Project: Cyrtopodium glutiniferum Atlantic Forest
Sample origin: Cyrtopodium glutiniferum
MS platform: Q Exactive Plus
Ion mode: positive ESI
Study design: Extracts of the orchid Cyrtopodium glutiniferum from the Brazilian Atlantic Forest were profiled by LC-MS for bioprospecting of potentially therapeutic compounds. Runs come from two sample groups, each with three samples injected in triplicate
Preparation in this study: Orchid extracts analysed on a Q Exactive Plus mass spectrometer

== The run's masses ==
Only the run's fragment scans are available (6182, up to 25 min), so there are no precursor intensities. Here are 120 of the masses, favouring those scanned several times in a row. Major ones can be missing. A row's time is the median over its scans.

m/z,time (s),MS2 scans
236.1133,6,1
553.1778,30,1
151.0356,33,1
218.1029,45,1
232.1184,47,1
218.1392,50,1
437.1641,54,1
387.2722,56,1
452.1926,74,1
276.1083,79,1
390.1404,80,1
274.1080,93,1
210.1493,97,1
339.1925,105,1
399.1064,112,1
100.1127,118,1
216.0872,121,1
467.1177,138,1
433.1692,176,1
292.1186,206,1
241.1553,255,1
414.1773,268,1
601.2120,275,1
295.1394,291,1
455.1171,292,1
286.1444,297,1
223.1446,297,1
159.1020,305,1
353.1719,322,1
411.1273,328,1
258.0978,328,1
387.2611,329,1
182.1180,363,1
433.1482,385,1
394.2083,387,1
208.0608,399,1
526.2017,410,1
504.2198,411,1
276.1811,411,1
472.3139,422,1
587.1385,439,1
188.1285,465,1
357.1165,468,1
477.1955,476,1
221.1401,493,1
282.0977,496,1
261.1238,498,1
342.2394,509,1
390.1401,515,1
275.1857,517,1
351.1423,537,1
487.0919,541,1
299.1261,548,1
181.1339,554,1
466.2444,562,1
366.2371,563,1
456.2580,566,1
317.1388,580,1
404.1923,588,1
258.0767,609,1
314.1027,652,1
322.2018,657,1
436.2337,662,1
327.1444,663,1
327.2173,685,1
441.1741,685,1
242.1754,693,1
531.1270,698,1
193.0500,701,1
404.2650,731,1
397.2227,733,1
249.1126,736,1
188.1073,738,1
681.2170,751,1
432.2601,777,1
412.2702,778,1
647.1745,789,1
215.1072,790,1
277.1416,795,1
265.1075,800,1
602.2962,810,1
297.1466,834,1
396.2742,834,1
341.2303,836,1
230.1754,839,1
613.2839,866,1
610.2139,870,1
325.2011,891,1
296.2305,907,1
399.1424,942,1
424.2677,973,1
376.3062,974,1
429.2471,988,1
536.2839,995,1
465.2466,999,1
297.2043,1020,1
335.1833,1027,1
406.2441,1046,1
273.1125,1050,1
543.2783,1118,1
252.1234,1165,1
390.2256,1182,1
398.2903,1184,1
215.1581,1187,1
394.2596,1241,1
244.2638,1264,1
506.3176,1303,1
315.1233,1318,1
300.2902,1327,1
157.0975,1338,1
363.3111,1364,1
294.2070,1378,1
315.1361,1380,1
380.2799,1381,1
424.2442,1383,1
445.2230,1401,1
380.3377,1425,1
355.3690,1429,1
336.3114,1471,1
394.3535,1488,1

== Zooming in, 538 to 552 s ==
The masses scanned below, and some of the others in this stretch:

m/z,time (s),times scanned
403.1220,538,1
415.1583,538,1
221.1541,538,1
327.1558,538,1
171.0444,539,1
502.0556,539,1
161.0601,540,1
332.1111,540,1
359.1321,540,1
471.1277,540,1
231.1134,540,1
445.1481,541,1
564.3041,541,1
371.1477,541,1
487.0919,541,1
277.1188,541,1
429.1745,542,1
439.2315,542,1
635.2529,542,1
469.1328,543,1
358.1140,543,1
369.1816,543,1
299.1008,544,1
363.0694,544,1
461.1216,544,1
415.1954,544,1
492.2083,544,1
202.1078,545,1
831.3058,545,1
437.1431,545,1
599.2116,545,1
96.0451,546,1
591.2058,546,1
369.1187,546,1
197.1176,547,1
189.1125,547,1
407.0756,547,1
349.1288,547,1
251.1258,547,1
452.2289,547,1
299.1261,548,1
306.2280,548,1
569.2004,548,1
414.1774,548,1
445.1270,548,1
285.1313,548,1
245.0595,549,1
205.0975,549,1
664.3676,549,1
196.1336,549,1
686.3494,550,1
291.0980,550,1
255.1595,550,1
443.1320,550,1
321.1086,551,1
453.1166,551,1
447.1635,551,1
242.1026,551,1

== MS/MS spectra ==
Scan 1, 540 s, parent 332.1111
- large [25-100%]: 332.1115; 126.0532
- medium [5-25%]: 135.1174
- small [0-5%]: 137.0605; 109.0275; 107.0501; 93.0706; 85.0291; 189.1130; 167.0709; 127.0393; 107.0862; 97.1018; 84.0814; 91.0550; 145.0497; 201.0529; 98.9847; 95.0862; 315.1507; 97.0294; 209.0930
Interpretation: Tentative composition C15H19NNaO6+. Confidence 0.65.
Peaks: 332.1115 = C15H19NNaO6+ precursor; 201.0529 = C10H10NaO3+; 189.1130 = C9H17O4+; 167.0709 = C9H11O3+; 145.0497 = C6H9O4+; 137.0605 = C8H9O2+; 135.1174 = C10H15+; 127.0393 = C6H7O3+; 126.0532 = C4H9NNaO2+; 109.0275 = C4H6NaO2+; 107.0862 = C8H11+; 107.0501 = C7H7O+; 97.1018 = C7H13+; 93.0706 = C7H9+; 91.0550 = C7H7+; 85.0291 = C4H5O2+; 84.0814 = C5H10N+

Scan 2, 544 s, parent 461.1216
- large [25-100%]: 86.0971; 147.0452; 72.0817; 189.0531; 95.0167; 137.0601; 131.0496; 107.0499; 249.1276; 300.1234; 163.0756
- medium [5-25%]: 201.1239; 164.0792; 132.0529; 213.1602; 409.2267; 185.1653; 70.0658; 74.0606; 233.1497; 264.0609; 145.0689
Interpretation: Small ions: 107.0499 C7H7O+, 86.0971 C5H12N+, 74.0606 C3H8NO+, 72.0817 C4H10N+, 70.0658 C4H8N+. No confident formula. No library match.

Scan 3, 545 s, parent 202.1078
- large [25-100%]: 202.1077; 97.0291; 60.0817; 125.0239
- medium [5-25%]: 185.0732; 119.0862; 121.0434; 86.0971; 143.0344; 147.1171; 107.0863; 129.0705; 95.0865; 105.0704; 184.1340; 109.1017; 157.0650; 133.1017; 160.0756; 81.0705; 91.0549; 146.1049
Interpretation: Composition C9H16NO4+; not identified further. Confidence 0.94.
Peaks: 202.1077 = C9H16NO4+ precursor; 143.0344 = C6H7O4+ (loss of C3H9N); 125.0239 = C6H5O3+; 109.1017 = C8H13+ (loss of CH3NO4); 107.0863 = C8H11+ (loss of CH5NO4); 105.0704 = C8H9+; 97.0291 = C5H5O2+; 95.0865 = C7H11+; 91.0549 = C7H7+; 86.0971 = C5H12N+; 81.0705 = C6H9+; 60.0817 = C3H10N+

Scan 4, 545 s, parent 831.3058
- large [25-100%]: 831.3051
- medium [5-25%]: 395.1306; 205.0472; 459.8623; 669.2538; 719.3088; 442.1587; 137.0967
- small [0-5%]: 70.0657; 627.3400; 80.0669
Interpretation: Precursor loses C6H10O5 to 669.2538. Small ions: 137.0967 C9H13O+, 70.0657 C4H8N+. No confident formula. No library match.

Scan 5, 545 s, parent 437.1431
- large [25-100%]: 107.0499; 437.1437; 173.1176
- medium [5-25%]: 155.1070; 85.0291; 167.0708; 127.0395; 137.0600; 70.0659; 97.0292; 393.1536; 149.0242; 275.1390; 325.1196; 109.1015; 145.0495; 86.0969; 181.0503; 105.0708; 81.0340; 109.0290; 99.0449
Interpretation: Likely formula C19H26O10 ([M+Na]+, ion C19H26NaO10+). A better scan would help confirm this. Confidence 0.84.
Ranked candidates for C19H26O10 [M+Na]+: 0.08 CC(CCc1ccc(O)cc1)OC1OC(COC(=O)CC(=O)O)C(O)C(O)C1O (in silico); 0.04 CC(C)c1ccc(CO)c(OC2OC(COC(=O)CC(=O)O)C(O)C(O)C2O)c1; 0.88 none of these
Peaks: 437.1437 = C19H26NaO10+ precursor; 393.1536 = C18H26NaO8+ (loss of CO2); 181.0503 = C9H9O4+; 173.1176 = C9H17O3+; 167.0708 = C9H11O3+; 155.1070 = C9H15O2+; 149.0242 = C8H5O3+; 145.0495 = C6H9O4+; 137.0600 = C8H9O2+; 127.0395 = C6H7O3+; 109.1015 = C8H13+; 109.0290 = C6H5O2+; 107.0499 = C7H7O+; 105.0708 = C8H9+; 99.0449 = C5H7O2+; 97.0292 = C5H5O2+; 85.0291 = C4H5O2+; 81.0340 = C5H5O+

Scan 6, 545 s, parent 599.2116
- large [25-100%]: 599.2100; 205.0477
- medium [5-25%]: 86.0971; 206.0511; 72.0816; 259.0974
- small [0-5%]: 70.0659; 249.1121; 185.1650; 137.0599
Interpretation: Small ions: 86.0971 C5H12N+, 72.0816 C4H10N+, 70.0659 C4H8N+. No confident formula. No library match.

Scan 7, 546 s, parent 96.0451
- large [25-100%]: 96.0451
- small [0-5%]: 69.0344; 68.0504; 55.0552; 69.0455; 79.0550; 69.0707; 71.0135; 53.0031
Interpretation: Tentative composition C5H6NO+. Confidence 0.57.
Peaks: 96.0451 = C5H6NO+ precursor; 69.0344 = C4H5O+ (loss of HCN); 68.0504 = C4H6N+ (loss of CO); 53.0031 = C3HO+ (loss of C2H5N)

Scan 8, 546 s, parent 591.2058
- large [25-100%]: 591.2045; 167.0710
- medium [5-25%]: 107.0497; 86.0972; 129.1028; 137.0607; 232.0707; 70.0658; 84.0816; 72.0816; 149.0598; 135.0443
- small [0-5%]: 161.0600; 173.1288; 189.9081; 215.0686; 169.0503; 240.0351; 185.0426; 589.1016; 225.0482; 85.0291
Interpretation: Small ions: 169.0503 C8H9O4+, 137.0607 C8H9O2+, 129.1028 C6H13N2O+, 107.0497 C7H7O+, 86.0972 C5H12N+, 85.0291 C4H5O2+, 84.0816 C5H10N+, 72.0816 C4H10N+, 70.0658 C4H8N+. No confident formula. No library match.

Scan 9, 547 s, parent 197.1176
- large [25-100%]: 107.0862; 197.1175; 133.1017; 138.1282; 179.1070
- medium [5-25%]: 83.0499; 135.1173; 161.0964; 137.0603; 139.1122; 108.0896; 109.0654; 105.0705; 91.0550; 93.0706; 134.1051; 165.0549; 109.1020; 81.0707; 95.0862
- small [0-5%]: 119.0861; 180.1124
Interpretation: Likely Loliolide, CC1(C)CC(O)CC2(C)OC(=O)C=C12 or a close isomer (C11H16O3, [M+H]+). Confidence 0.76.
Ranked candidates for C11H16O3 [M+H]+: 0.20 Loliolide, CC1(C)CC(O)CC2(C)OC(=O)C=C12; 0.80 none of these
Peaks: 197.1175 = C11H17O3+ precursor; 179.1070 = C11H15O2+ (loss of H2O); 161.0964 = C11H13O+ (loss of 2 H2O); 139.1122 = C9H15O+ (loss of C2H2O2); 137.0603 = C8H9O2+ (loss of C3H8O); 135.1173 = C10H15+ (loss of CH2O3); 133.1017 = C10H13+ (loss of CH2O2 + H2O); 119.0861 = C9H11+ (loss of C2H6O3); 109.1020 = C8H13+ (loss of C3H4O3); 109.0654 = C7H9O+ (loss of C4H8O2); 107.0862 = C8H11+ (loss of C3H6O3); 105.0705 = C8H9+ (loss of C3H8O3); 95.0862 = C7H11+; 93.0706 = C7H9+; 91.0550 = C7H7+; 83.0499 = C5H7O+; 81.0707 = C6H9+

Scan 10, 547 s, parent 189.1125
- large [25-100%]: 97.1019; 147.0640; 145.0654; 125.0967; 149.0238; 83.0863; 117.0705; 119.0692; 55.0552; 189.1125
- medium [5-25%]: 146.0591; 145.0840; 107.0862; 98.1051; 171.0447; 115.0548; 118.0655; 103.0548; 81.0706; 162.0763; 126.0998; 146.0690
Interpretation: Composition C9H17O4+; not identified further.

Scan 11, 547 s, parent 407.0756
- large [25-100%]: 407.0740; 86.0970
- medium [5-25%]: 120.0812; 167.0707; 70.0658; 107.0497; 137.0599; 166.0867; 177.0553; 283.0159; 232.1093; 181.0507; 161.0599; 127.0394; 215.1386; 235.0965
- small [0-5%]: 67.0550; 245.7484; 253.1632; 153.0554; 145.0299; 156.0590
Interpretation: Small ions: 153.0554 C8H9O3+, 127.0394 C6H7O3+, 120.0812 C8H10N+, 107.0497 C7H7O+, 86.0970 C5H12N+, 70.0658 C4H8N+, 67.0550 C5H7+. No confident formula. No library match.

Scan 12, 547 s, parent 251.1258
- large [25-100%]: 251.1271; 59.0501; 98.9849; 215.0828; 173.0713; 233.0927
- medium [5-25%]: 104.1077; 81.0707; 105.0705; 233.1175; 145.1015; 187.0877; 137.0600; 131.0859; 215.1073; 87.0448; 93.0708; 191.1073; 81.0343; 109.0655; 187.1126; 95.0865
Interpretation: Small ions: 109.0655 C7H9O+, 104.1077 C5H14NO+, 95.0865 C7H11+, 93.0708 C7H9+, 87.0448 C4H7O2+, 81.0707 C6H9+, 81.0343 C5H5O+. No confident formula. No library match.

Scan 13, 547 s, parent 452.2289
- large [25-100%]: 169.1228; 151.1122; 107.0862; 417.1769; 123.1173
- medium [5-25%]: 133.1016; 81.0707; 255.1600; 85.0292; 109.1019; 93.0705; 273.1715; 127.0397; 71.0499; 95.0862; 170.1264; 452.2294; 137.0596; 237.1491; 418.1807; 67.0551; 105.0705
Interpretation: Ranked ion formulas (unconfirmed): C23H34NO8+ 0.80. The first would be C23H30O8 as [M+NH4]+. If C23H34NO8+: assigned ions: 273.1715 C14H25O5+, 255.1600 C14H23O4+, 237.1491 C14H21O3+, 169.1228 C10H17O2+, 151.1122 C10H15O+, 137.0596 C8H9O2+, 133.1016 C10H13+, 127.0397 C6H7O3+, 123.1173 C9H15+, 109.1019 C8H13+, 107.0862 C8H11+, 105.0705 C8H9+, 95.0862 C7H11+, 93.0705 C7H9+, 85.0292 C4H5O2+, 81.0707 C6H9+, 71.0499 C4H7O+, 67.0551 C5H7+. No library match.

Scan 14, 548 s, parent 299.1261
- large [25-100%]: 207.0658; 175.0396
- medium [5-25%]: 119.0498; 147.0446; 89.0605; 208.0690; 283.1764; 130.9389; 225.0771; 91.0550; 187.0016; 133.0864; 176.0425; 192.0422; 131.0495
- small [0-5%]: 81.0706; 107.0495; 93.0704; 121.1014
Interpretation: Small ions: 133.0864 C6H13O3+, 91.0550 C7H7+, 89.0605 C4H9O2+. Ranked ion formulas (unconfirmed): C16H20NaO4+ 0.12. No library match.

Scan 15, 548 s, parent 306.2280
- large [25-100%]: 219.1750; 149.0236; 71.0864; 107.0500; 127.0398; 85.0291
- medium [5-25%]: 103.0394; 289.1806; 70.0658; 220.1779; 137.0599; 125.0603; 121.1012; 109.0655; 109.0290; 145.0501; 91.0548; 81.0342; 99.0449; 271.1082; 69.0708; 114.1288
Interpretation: Tentative composition C15H32NO5+. The call may need more than this one scan.

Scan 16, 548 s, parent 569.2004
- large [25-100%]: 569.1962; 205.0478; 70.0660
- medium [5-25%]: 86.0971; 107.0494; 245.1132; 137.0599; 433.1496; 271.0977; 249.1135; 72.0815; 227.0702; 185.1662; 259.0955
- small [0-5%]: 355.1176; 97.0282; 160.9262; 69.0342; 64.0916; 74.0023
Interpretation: Small ions: 107.0494 C7H7O+, 86.0971 C5H12N+, 72.0815 C4H10N+, 70.0660 C4H8N+. No confident formula. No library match.

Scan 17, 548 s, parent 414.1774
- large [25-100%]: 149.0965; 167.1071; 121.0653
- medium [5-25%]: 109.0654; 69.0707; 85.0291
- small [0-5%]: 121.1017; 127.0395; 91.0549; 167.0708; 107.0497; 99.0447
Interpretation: Ranked ion formulas (unconfirmed): C19H28NO9+ 0.54. The first would be C19H24O9 as [M+NH4]+. If C19H28NO9+: assigned product ions: 167.1071 C10H15O2+, 167.0708 C9H11O3+, 149.0965 C10H13O+, 127.0395 C6H7O3+, 121.1017 C9H13+, 121.0653 C8H9O+, 109.0654 C7H9O+, 91.0549 C7H7+, 85.0291 C4H5O2+, 69.0707 C5H9+. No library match.

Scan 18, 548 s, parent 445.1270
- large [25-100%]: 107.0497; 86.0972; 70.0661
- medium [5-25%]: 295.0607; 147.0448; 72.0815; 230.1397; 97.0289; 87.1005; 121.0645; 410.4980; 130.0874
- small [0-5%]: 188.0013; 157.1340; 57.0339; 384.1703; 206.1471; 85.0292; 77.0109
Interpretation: Small ions: 130.0874 C6H12NO2+, 107.0497 C7H7O+, 97.0289 C5H5O2+, 86.0972 C5H12N+, 72.0815 C4H10N+. No confident formula. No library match.

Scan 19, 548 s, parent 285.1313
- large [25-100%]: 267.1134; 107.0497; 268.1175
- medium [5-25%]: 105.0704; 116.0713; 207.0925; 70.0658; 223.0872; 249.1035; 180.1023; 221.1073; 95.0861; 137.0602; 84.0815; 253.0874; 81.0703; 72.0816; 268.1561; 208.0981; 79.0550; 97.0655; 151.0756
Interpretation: Small ions: 116.0713 C5H10NO2+, 107.0497 C7H7O+, 105.0704 C8H9+, 97.0655 C6H9O+, 95.0861 C7H11+, 84.0815 C5H10N+, 81.0703 C6H9+, 79.0550 C6H7+, 72.0816 C4H10N+, 70.0658 C4H8N+. No confident formula. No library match.

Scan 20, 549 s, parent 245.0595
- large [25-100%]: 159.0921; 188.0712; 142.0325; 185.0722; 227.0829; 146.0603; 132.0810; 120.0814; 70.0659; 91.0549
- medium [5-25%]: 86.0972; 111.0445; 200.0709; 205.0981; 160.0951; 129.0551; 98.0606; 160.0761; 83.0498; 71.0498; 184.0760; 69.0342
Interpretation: Small ions: 129.0551 C6H9O3+, 120.0814 C8H10N+, 111.0445 C6H7O2+, 98.0606 C5H8NO+, 91.0549 C7H7+, 86.0972 C5H12N+, 83.0498 C5H7O+, 71.0498 C4H7O+, 70.0659 C4H8N+, 69.0342 C4H5O+. No confident formula. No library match.

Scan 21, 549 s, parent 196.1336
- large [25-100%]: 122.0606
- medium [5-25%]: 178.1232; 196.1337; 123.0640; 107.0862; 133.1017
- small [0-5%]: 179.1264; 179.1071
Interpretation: Composition C11H18NO2+; not identified further. Confidence 1.00.
Peaks: 196.1337 = C11H18NO2+ precursor; 178.1232 = C11H16NO+ (loss of H2O); 133.1017 = C10H13+ (loss of CH5NO2); 122.0606 = C7H8NO+ (loss of C4H10O); 107.0862 = C8H11+ (loss of C3H7NO2)

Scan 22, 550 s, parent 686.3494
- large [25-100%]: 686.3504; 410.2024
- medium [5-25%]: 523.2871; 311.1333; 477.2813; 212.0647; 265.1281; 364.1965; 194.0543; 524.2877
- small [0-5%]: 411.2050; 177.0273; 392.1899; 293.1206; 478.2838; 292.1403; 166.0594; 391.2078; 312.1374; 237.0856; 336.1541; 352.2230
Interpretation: Likely formula C31H49N7O9 ([M+Na]+, ion C31H49N7NaO9+). Confidence 0.82.
Peaks: 686.3504 = C31H49N7NaO9+ precursor; 523.2871 = C22H40N6NaO7+; 265.1281 = C10H18N4NaO3+; 237.0856 = C9H14N2NaO4+; 194.0543 = C6H9N3NaO3+; 166.0594 = C5H9N3NaO2+

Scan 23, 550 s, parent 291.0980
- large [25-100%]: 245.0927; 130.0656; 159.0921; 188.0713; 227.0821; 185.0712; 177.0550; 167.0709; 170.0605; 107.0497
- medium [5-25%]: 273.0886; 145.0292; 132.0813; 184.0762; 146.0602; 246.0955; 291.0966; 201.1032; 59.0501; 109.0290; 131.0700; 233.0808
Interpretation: Tentatively Malonyltryptophan, O=C(O)CC(=O)NC(Cc1c[nH]c2ccccc12)C(=O)O (C14H14N2O5, [M+H]+). Confidence 0.56.
Ranked candidates for C14H14N2O5 [M+H]+: 0.56 Malonyltryptophan, O=C(O)CC(=O)NC(Cc1c[nH]c2ccccc12)C(=O)O; 0.44 none of these
Peaks: 291.0966 = C14H15N2O5+ precursor; 273.0886 = C14H13N2O4+ (loss of H2O); 245.0927 = C13H13N2O3+ (loss of CH2O2); 227.0821 = C13H11N2O2+ (loss of CH2O2 + H2O); 201.1032 = C12H13N2O+ (loss of C2H2O4); 188.0713 = C11H10NO2+; 185.0712 = C11H9N2O+; 184.0762 = C12H10NO+; 177.0550 = C10H9O3+; 170.0605 = C11H8NO+; 167.0709 = C9H11O3+; 159.0921 = C10H11N2+; 146.0602 = C9H8NO+; 145.0292 = C9H5O2+; 132.0813 = C9H10N+; 130.0656 = C9H8N+; 109.0290 = C6H5O2+; 107.0497 = C7H7O+; 59.0501 = C3H7O+

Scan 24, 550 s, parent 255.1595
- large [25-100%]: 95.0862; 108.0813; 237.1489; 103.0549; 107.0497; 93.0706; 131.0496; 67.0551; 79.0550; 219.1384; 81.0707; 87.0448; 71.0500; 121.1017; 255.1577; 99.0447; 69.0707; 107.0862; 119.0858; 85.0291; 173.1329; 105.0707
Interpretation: Likely formula C14H22O4 ([M+H]+, ion C14H23O4+). Confidence 0.85.
Peaks: 255.1577 = C14H23O4+ precursor; 237.1489 = C14H21O3+ (loss of H2O); 219.1384 = C14H19O2+ (loss of 2 H2O); 173.1329 = C13H17+; 131.0496 = C9H7O+; 121.1017 = C9H13+; 119.0858 = C9H11+; 107.0862 = C8H11+; 107.0497 = C7H7O+; 105.0707 = C8H9+; 103.0549 = C8H7+; 99.0447 = C5H7O2+; 95.0862 = C7H11+; 93.0706 = C7H9+; 87.0448 = C4H7O2+; 85.0291 = C4H5O2+; 81.0707 = C6H9+; 79.0550 = C6H7+; 71.0500 = C4H7O+; 69.0707 = C5H9+; 67.0551 = C5H7+

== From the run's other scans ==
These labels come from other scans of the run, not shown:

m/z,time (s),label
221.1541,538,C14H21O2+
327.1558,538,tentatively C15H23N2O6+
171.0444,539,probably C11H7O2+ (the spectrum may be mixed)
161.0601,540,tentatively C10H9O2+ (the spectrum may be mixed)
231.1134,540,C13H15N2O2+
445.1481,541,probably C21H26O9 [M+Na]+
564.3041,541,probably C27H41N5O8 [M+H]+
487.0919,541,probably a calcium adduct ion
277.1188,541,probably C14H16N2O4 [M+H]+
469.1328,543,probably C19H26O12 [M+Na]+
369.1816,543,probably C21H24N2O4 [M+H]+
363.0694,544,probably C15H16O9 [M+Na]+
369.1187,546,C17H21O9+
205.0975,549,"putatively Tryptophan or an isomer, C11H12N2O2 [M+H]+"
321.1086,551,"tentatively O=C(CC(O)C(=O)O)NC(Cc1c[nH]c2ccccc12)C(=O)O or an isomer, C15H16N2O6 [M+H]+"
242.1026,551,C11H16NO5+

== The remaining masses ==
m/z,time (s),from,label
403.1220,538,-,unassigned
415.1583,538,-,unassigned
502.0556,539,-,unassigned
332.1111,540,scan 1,tentatively C15H19NNaO6+
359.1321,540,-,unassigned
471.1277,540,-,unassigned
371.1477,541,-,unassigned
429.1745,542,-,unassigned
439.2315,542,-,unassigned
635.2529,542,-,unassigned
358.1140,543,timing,probably [M+NH4]+ of the molecule that gives 363.0694 (C15H16O9)
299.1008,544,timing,probably [M+Na]+ of the molecule that gives 277.1188 (C14H16N2O4)
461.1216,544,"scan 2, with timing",probably [M+K]+ of the molecule that gives 445.1481 (C21H26O9)
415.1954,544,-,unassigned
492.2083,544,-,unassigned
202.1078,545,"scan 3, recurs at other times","C9H16NO4+ (perhaps background, or a peak's tail)"
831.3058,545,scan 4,unassigned
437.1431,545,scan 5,probably C19H26O10 [M+Na]+
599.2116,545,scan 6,unassigned
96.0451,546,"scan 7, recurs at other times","tentatively C5H6NO+ (perhaps background, or a peak's tail)"
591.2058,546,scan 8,unassigned
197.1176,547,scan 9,"likely Loliolide or an isomer, C11H16O3 [M+H]+"
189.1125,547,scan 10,probably C9H17O4+
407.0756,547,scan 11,unassigned
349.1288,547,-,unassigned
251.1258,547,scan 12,unassigned
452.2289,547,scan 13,unassigned
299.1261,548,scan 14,unassigned
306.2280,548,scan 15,tentatively C15H32NO5+
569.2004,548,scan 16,unassigned
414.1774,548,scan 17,unassigned
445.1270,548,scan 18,unassigned
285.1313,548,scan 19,unassigned
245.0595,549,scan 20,unassigned
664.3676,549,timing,probably [M+H]+ of the molecule that gives 686.3494 (C31H49N7O9)
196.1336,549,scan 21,C11H18NO2+
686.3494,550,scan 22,probably C31H49N7O9 [M+Na]+
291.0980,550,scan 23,"tentatively Malonyltryptophan, C14H14N2O5 [M+H]+"
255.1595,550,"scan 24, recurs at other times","probably C14H22O4 [M+H]+ (perhaps background, or a peak's tail)"
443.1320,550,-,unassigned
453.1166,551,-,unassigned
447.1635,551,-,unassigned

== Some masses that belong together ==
- At 541 s, 2 masses probably come from one molecule, C21H26O9: 445.1481 [M+Na]+ and 461.1216 [M+K]+.
- At 541 s, 2 masses probably come from one molecule, C14H16N2O4: 277.1188 [M+H]+ and 299.1008 [M+Na]+.
- At 544 s, 2 masses probably come from one molecule, C15H16O9: 363.0694 [M+Na]+ and 358.1140 [M+NH4]+.
- At 550 s, 2 masses probably come from one molecule, C31H49N7O9: 686.3494 [M+Na]+ and 664.3676 [M+H]+.